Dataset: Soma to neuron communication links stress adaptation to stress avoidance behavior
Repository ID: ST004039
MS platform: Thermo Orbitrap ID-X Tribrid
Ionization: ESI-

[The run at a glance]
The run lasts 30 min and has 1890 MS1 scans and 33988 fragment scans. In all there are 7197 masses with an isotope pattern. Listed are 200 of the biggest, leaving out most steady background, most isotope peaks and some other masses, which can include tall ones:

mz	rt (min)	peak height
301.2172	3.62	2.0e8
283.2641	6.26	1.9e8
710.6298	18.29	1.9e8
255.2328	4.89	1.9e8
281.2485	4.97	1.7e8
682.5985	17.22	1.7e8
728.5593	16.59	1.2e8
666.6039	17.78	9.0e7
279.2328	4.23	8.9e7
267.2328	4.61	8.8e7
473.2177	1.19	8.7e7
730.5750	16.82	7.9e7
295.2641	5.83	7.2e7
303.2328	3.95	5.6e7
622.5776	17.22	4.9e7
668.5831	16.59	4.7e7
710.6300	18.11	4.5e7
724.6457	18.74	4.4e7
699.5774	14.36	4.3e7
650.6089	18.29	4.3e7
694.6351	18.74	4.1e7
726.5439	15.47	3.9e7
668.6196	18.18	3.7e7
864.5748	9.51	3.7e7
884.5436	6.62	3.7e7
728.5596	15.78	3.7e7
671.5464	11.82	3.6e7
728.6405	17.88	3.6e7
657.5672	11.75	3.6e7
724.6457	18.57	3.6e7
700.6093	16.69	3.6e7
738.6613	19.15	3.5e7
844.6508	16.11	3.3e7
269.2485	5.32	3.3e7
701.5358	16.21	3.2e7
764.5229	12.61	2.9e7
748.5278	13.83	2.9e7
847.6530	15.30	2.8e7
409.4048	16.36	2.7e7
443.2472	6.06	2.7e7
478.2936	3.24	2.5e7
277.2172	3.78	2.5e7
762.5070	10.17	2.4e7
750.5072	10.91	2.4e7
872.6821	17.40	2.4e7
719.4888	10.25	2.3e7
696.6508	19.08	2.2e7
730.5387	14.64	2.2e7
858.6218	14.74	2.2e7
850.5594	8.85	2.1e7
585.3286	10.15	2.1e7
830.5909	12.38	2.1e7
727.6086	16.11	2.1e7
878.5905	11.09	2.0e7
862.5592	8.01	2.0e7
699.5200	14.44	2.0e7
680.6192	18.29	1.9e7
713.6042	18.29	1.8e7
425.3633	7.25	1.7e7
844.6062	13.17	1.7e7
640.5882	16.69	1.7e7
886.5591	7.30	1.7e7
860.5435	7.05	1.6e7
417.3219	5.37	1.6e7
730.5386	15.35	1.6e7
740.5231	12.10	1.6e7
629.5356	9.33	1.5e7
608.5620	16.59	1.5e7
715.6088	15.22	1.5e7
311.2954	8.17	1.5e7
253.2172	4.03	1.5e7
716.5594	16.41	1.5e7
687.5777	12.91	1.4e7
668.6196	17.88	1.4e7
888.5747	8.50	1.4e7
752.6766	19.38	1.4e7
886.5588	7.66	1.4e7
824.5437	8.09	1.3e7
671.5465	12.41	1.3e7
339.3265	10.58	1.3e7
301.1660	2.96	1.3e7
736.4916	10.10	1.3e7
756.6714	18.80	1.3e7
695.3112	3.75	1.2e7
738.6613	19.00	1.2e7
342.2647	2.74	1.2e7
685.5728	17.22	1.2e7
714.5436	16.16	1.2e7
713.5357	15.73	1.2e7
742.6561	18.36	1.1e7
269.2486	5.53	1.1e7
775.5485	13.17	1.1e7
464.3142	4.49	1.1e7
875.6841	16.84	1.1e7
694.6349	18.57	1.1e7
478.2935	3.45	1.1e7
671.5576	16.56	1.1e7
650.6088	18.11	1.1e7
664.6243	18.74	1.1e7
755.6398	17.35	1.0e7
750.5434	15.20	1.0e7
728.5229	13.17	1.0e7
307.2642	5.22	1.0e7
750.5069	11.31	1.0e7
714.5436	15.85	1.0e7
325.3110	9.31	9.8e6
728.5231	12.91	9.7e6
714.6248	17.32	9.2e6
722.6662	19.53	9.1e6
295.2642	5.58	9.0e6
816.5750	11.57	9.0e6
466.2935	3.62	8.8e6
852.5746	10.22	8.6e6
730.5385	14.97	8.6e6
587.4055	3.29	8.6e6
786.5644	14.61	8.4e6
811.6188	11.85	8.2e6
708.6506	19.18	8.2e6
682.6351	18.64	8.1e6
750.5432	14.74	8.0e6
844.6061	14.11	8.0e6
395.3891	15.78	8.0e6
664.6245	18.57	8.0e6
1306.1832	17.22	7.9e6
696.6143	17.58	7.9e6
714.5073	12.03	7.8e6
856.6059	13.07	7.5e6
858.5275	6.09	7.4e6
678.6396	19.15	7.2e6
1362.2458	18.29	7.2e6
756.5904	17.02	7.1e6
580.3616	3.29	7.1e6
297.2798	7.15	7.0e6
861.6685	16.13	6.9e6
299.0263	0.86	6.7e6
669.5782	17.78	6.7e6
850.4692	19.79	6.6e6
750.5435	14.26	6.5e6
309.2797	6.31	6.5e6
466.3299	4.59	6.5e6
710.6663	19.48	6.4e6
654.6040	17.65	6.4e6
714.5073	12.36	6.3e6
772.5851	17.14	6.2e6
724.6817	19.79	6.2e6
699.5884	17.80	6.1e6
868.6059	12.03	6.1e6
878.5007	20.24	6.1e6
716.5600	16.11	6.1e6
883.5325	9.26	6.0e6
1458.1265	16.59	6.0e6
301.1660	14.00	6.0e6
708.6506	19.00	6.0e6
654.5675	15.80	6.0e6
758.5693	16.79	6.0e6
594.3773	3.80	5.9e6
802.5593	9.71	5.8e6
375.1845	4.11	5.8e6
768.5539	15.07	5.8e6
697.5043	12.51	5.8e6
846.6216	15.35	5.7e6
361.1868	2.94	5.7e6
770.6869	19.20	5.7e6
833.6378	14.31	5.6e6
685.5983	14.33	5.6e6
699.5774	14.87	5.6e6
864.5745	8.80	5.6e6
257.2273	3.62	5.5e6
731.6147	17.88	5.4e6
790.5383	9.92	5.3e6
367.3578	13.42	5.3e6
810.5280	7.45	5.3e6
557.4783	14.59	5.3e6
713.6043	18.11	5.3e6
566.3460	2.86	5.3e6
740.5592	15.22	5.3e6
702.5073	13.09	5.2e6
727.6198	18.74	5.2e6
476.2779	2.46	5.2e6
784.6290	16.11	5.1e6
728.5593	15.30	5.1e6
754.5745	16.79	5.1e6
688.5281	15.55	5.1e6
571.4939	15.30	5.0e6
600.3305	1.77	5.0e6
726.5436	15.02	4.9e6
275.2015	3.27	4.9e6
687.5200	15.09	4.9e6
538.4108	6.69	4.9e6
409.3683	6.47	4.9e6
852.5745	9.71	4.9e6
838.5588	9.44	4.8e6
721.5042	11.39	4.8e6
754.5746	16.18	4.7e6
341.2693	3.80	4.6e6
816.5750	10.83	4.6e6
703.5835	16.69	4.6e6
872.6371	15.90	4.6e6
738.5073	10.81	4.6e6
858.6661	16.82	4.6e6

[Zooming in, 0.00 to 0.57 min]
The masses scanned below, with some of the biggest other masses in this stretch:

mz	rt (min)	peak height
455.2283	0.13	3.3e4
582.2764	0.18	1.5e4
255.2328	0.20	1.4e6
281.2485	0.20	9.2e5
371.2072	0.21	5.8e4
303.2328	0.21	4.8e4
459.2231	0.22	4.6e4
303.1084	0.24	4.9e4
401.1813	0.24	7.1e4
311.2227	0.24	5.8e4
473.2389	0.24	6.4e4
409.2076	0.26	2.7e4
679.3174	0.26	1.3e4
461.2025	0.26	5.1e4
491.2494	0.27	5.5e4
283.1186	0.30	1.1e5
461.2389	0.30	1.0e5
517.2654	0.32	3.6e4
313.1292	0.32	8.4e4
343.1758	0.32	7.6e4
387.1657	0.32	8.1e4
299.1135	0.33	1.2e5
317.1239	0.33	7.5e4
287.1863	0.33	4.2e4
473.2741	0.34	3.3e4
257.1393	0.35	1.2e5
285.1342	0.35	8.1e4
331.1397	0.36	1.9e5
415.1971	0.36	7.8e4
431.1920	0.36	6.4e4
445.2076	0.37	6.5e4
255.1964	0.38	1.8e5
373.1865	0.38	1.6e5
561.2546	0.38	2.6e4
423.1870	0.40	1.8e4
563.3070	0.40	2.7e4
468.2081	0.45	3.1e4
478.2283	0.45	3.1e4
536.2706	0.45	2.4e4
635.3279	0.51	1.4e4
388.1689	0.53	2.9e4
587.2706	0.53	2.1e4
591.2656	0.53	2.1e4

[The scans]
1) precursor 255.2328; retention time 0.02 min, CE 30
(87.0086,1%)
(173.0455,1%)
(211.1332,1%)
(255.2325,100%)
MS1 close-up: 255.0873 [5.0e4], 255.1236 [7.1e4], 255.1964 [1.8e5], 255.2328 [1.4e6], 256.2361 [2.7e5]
Ion formula C16H31O2-; adduct and structure open. This scan alone may not settle the call.

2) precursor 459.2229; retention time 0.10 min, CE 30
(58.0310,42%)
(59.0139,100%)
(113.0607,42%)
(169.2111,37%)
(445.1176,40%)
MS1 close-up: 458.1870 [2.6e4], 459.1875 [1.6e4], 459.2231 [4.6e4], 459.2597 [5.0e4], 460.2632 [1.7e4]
Fragment formulas: 113.0607 C6H9O2-, 59.0139 C2H3O2-. Best ion formula, uncertain: C22H35O10-. Estimated probability 0.62. The spectrum may be mixed.

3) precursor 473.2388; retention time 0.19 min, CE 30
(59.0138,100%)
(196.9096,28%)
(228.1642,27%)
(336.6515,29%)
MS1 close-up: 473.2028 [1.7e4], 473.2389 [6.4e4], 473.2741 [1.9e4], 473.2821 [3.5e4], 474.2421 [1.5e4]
Best ion formula, uncertain: C23H37O10-. Another ion of the same compound would help confirm this. Estimated probability 0.76. The spectrum may be mixed.

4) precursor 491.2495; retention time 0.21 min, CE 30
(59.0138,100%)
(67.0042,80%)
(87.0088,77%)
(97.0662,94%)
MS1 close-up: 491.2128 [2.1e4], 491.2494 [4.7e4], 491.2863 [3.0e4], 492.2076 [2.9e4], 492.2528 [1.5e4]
Best ion formula, uncertain: C23H39O11-. Another ion of the same compound would help confirm this. Estimated probability 0.77. The spectrum may be mixed.

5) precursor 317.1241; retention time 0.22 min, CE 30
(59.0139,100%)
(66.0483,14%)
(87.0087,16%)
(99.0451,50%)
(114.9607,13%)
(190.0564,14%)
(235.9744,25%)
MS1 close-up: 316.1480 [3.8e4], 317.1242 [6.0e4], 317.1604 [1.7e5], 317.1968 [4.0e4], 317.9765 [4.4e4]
Best ion formula, uncertain: C14H21O8-. This scan alone may not settle the call. Estimated probability 0.82. The spectrum may be mixed.

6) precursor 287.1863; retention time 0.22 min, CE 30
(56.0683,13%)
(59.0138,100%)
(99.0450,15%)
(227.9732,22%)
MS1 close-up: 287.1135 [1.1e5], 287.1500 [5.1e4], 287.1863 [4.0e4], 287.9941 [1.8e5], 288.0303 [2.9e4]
Assigned product ions: 99.0450 C5H7O2-, 59.0138 C2H3O2-. Best ion formula, uncertain: C15H27O5-. Estimated probability 0.88. The spectrum may be mixed.

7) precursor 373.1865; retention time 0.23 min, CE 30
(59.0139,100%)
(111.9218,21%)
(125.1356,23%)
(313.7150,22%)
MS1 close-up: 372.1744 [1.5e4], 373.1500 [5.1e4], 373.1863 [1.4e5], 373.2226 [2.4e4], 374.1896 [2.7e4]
Best ion formula, uncertain: C18H29O8-. Estimated probability 0.89.

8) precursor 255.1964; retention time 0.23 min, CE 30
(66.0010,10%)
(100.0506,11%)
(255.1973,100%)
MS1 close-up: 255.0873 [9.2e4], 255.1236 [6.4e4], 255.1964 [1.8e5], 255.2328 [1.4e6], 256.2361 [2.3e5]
Best ion formula, uncertain: C15H27O3-. This scan alone may not settle the call. The spectrum may be mixed.

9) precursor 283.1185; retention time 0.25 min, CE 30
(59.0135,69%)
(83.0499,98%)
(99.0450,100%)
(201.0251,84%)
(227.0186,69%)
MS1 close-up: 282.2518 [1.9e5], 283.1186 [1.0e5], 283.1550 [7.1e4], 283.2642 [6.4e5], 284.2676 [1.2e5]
Ion formula C14H19O6-; adduct and structure open. This scan alone may not settle the call. Estimated probability 0.95. The spectrum may be mixed.

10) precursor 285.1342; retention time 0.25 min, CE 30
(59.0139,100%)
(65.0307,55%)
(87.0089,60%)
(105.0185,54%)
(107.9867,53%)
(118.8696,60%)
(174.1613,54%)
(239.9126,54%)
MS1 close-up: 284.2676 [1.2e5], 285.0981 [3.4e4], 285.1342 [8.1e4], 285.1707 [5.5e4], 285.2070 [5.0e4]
Fragments: 105.0185 C3H5O4-, 87.0089 C3H3O3-, 59.0139 C2H3O2-. Best ion formula, uncertain: C14H21O6-. The spectrum may be mixed.

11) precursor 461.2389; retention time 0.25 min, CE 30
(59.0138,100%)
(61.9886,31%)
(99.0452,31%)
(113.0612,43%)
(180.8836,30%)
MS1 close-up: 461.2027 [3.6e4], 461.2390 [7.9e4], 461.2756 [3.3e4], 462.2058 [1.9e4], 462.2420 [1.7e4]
Best ion formula, uncertain: C22H37O10-. This scan alone may not settle the call. Estimated probability 0.89. The spectrum may be mixed.

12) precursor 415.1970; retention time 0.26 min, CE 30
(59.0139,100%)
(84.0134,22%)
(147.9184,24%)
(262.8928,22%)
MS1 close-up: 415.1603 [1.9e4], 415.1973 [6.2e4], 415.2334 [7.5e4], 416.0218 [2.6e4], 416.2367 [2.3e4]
Ion formula C20H31O9-; adduct and structure open. This scan alone may not settle the call. Estimated probability 0.94. The spectrum may be mixed.

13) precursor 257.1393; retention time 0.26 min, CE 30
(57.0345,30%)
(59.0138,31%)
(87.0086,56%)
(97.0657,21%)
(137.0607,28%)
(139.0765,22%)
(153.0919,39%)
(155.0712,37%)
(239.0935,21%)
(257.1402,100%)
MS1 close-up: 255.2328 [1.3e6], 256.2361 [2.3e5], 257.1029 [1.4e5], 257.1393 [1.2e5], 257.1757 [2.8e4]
Fragments: 155.0712 C8H11O3-, 153.0919 C9H13O2-, 137.0607 C8H9O2-, 87.0086 C3H3O3-, 59.0138 C2H3O2-, 57.0345 C3H5O-. Likely formula C13H22O5 ([M-H]-, ion C13H21O5-). Estimated probability 0.71. The spectrum may be mixed.

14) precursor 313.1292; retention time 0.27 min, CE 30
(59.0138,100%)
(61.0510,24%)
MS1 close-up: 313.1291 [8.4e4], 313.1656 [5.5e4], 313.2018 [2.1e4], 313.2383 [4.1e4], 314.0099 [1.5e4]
Best ion formula, uncertain: C15H21O7-. This scan alone may not settle the call. Estimated probability 0.88. The spectrum may be mixed.

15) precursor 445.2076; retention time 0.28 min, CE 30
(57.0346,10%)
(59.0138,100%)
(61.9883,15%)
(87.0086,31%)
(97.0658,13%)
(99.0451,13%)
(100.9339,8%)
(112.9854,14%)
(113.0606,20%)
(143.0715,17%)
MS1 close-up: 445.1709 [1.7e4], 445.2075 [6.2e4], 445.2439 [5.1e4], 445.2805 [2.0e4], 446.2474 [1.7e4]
Best ion formula, uncertain: C21H33O10-. This scan alone may not settle the call. Estimated probability 0.80. The spectrum may be mixed.

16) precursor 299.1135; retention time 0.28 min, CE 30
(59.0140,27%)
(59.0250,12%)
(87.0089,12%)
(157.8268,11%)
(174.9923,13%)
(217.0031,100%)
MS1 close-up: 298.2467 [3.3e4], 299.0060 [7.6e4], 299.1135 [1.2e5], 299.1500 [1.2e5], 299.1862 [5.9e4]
Best ion formula, uncertain: C14H19O7-. Another ion of the same compound would help confirm this. Some main peaks are unassigned, so the spectrum may be mixed. The spectrum may be mixed.

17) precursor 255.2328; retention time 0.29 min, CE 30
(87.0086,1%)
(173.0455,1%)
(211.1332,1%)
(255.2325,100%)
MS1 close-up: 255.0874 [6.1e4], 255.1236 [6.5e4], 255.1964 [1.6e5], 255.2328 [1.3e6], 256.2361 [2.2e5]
Best ion formula, uncertain: C16H31O2-. This scan alone may not settle the call.

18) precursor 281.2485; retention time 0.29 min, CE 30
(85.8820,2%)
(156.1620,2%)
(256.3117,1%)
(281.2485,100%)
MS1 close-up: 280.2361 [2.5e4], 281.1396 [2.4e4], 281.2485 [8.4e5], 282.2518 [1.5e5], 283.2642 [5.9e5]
Best ion formula, uncertain: C18H33O2-. This scan alone may not settle the call.

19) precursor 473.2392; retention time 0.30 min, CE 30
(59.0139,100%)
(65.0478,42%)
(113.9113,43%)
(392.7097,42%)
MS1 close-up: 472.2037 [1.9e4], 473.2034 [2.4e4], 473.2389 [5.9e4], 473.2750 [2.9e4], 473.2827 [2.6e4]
Best ion formula, uncertain: C23H37O10-. Another ion of the same compound would help confirm this. The spectrum may be mixed.

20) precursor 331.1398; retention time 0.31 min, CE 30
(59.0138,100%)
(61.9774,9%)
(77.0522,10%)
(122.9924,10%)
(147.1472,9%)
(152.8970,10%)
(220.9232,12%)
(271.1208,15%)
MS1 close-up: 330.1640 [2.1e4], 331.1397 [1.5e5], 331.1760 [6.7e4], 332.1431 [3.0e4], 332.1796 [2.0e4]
Ion formula C15H23O8-; adduct and structure open. This scan alone may not settle the call. Estimated probability 0.97.

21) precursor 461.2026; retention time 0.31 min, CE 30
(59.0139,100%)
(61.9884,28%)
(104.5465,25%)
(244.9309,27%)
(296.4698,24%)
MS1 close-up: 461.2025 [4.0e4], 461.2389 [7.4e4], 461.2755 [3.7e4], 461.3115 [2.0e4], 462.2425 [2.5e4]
Best ion formula, uncertain: C21H33O11-. This scan alone may not settle the call. Some main peaks are unassigned, so the spectrum may be mixed. The spectrum may be mixed.

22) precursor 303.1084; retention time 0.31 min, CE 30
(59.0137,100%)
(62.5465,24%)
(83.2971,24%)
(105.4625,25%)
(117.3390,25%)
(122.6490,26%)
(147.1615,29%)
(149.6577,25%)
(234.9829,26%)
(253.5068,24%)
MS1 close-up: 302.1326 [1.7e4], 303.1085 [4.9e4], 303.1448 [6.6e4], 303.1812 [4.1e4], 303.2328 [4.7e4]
Best ion formula, uncertain: C13H19O8-. This scan alone may not settle the call. Some main peaks are unassigned, so the spectrum may be mixed. The spectrum may be mixed.

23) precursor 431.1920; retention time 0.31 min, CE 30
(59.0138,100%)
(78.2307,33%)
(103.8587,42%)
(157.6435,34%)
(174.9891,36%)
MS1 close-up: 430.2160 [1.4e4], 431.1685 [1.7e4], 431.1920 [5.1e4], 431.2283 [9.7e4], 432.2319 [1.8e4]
Fragments: 174.9891 C5H3O7-, 59.0138 C2H3O2-. Best ion formula, uncertain: C20H31O10-. Estimated probability 0.64. The spectrum may be mixed.

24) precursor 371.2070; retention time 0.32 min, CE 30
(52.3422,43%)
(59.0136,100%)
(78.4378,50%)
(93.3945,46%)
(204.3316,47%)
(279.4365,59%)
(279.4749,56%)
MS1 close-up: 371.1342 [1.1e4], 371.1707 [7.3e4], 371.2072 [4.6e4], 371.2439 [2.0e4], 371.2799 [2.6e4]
Best ion formula, uncertain: C19H31O7-. This scan alone may not settle the call. Some main peaks are unassigned, so the spectrum may be mixed. The spectrum may be mixed.

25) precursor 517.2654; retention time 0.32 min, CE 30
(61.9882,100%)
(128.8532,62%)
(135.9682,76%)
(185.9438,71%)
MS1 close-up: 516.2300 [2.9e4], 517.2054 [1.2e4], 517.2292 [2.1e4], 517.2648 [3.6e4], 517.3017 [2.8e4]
Best ion formula, uncertain: C25H41O11-. Another ion of the same compound would help confirm this. Some main peaks are unassigned, so the spectrum may be mixed. The spectrum may be mixed.

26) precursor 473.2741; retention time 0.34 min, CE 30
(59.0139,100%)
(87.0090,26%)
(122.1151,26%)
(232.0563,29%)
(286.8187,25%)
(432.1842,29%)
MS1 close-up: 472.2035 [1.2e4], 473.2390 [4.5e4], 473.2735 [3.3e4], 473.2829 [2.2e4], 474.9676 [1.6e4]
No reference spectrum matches. No confident formula. The spectrum may be mixed.

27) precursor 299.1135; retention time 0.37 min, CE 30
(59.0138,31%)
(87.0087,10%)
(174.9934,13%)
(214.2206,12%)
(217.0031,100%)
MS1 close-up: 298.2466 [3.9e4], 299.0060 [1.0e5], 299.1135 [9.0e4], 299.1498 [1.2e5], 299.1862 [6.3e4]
Best ion formula, uncertain: C14H19O7-. Another ion of the same compound would help confirm this. Some main peaks are unassigned, so the spectrum may be mixed. The spectrum may be mixed.

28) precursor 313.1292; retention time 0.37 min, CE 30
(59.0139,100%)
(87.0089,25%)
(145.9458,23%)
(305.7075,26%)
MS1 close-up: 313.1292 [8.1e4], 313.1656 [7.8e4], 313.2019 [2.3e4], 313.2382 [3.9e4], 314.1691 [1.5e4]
Best ion formula, uncertain: C15H21O7-. This scan alone may not settle the call. Estimated probability 0.74. The spectrum may be mixed.

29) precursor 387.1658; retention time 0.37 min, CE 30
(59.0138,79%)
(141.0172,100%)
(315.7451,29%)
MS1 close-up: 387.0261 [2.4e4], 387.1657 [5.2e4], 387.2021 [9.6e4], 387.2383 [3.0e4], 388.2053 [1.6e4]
Best ion formula, uncertain: C18H27O9-. This scan alone may not settle the call. The spectrum may be mixed.

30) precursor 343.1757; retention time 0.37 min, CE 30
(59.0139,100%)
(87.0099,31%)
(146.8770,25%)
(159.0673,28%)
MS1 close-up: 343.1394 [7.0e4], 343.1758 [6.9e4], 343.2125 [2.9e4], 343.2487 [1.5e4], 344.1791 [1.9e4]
Ion formula C17H27O7-; adduct and structure open. This scan alone may not settle the call. Estimated probability 0.95. The spectrum may be mixed.

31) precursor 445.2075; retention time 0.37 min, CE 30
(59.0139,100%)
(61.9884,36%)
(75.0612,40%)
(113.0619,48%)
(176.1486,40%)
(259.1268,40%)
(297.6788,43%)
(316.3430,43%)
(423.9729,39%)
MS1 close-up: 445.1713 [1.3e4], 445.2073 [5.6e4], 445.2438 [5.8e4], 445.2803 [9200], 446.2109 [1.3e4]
Best ion formula, uncertain: C21H33O10-. This scan alone may not settle the call. Some main peaks are unassigned, so the spectrum may be mixed. The spectrum may be mixed.

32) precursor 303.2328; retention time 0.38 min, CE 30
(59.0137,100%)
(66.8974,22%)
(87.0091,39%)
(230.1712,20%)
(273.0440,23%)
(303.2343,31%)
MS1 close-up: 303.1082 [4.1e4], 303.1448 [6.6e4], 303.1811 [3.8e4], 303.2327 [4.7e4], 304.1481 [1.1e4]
Ion formula C20H31O2-; adduct and structure open. This scan alone may not settle the call. The spectrum may be mixed.

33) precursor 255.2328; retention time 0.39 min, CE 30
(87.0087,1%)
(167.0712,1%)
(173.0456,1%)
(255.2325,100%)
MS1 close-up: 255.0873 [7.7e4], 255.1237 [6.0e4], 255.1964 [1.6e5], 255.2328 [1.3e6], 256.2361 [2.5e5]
Best ion formula, uncertain: C16H31O2-. This scan alone may not settle the call.

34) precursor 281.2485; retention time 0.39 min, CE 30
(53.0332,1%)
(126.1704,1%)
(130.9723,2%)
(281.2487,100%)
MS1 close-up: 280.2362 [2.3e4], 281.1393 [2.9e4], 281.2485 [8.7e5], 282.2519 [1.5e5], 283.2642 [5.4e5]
Best ion formula, uncertain: C18H33O2-. This scan alone may not settle the call.

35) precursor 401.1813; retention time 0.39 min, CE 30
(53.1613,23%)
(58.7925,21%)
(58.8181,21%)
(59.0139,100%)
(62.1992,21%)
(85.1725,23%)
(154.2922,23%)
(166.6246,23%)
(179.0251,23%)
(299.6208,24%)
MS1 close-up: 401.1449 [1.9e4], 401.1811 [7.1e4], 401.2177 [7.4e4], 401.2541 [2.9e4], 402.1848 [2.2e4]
Best ion formula, uncertain: C19H29O9-. This scan alone may not settle the call. Some main peaks are unassigned, so the spectrum may be mixed. The spectrum may be mixed.

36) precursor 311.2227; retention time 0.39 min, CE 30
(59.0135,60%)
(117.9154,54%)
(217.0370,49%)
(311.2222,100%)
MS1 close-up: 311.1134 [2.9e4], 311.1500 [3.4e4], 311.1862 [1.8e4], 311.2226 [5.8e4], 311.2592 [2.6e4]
Best ion formula, uncertain: C18H31O4-. The spectrum may be mixed.

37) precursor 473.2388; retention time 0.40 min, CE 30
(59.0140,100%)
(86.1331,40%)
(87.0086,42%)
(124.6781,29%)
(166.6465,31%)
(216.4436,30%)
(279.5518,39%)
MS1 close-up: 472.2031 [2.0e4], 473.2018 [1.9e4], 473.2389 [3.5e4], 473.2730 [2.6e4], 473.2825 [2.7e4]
Best ion formula, uncertain: C23H37O10-. Another ion of the same compound would help confirm this. The spectrum may be mixed.

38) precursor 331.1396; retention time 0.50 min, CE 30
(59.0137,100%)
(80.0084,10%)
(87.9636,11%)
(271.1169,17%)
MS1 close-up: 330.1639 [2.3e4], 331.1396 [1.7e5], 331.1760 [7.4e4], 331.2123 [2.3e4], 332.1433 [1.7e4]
Best ion formula, uncertain: C15H23O8-. Estimated probability 0.53.

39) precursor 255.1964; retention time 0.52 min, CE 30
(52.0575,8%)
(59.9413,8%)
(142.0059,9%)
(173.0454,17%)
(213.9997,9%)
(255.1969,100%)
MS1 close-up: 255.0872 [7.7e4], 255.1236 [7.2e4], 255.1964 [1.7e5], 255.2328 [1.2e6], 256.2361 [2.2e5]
Best ion formula, uncertain: C15H27O3-. This scan alone may not settle the call. The spectrum may be mixed.

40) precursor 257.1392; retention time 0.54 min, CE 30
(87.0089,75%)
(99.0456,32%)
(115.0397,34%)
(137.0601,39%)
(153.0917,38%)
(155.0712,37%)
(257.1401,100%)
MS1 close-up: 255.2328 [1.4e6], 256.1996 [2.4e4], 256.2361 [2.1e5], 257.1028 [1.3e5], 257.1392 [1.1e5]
Best ion formula, uncertain: C13H21O5-. Estimated probability 0.83. The spectrum may be mixed.

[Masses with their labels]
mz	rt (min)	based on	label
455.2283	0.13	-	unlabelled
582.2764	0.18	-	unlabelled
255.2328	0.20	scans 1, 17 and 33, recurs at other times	probably C16H31O2- (perhaps background, or a peak's tail)
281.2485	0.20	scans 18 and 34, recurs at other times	tentatively C18H33O2- (perhaps background, or a peak's tail)
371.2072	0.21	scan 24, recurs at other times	tentatively C19H31O7- (the spectrum may be mixed) (perhaps background, or a peak's tail)
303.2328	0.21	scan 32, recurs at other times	probably C20H31O2- (the spectrum may be mixed) (perhaps background, or a peak's tail)
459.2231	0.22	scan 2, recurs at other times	tentatively C22H35O10- (the spectrum may be mixed) (perhaps background, or a peak's tail)
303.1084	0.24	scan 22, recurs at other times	tentatively C13H19O8- (the spectrum may be mixed) (perhaps background, or a peak's tail)
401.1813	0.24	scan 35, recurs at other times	tentatively C19H29O9- (the spectrum may be mixed) (perhaps background, or a peak's tail)
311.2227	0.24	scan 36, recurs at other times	tentatively C18H31O4- (the spectrum may be mixed) (perhaps background, or a peak's tail)
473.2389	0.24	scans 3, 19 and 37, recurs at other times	tentatively C23H37O10- (the spectrum may be mixed) (perhaps background, or a peak's tail)
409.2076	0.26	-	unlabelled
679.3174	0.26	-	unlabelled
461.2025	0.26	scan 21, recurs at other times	tentatively C21H33O11- (the spectrum may be mixed) (perhaps background, or a peak's tail)
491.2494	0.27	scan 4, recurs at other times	tentatively C23H39O11- (the spectrum may be mixed) (perhaps background, or a peak's tail)
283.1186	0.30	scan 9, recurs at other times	probably C14H19O6- (the spectrum may be mixed) (perhaps background, or a peak's tail)
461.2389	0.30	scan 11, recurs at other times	tentatively C22H37O10- (the spectrum may be mixed) (perhaps background, or a peak's tail)
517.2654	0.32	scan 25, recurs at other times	tentatively C25H41O11- (the spectrum may be mixed) (perhaps background, or a peak's tail)
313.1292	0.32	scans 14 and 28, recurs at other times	tentatively C15H21O7- (the spectrum may be mixed) (perhaps background, or a peak's tail)
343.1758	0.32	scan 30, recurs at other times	probably C17H27O7- (the spectrum may be mixed) (perhaps background, or a peak's tail)
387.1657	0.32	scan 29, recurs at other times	tentatively C18H27O9- (the spectrum may be mixed) (perhaps background, or a peak's tail)
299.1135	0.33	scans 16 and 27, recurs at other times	tentatively C14H19O7- (the spectrum may be mixed) (perhaps background, or a peak's tail)
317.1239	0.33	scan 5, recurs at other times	tentatively C14H21O8- (the spectrum may be mixed) (perhaps background, or a peak's tail)
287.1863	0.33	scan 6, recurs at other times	tentatively C15H27O5- (the spectrum may be mixed) (perhaps background, or a peak's tail)
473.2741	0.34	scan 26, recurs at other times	unlabelled (perhaps background, or a peak's tail)
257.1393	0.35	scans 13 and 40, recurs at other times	probably C13H22O5 [M-H]- (the spectrum may be mixed) (perhaps background, or a peak's tail)
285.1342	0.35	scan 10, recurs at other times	tentatively C14H21O6- (the spectrum may be mixed) (perhaps background, or a peak's tail)
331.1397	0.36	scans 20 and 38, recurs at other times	probably C15H23O8- (perhaps background, or a peak's tail)
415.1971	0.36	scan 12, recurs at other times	probably C20H31O9- (the spectrum may be mixed) (perhaps background, or a peak's tail)
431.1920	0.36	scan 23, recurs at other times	tentatively C20H31O10- (the spectrum may be mixed) (perhaps background, or a peak's tail)
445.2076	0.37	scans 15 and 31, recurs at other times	tentatively C21H33O10- (the spectrum may be mixed) (perhaps background, or a peak's tail)
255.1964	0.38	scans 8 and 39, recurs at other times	tentatively C15H27O3- (the spectrum may be mixed) (perhaps background, or a peak's tail)
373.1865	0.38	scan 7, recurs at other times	tentatively C18H29O8- (perhaps background, or a peak's tail)
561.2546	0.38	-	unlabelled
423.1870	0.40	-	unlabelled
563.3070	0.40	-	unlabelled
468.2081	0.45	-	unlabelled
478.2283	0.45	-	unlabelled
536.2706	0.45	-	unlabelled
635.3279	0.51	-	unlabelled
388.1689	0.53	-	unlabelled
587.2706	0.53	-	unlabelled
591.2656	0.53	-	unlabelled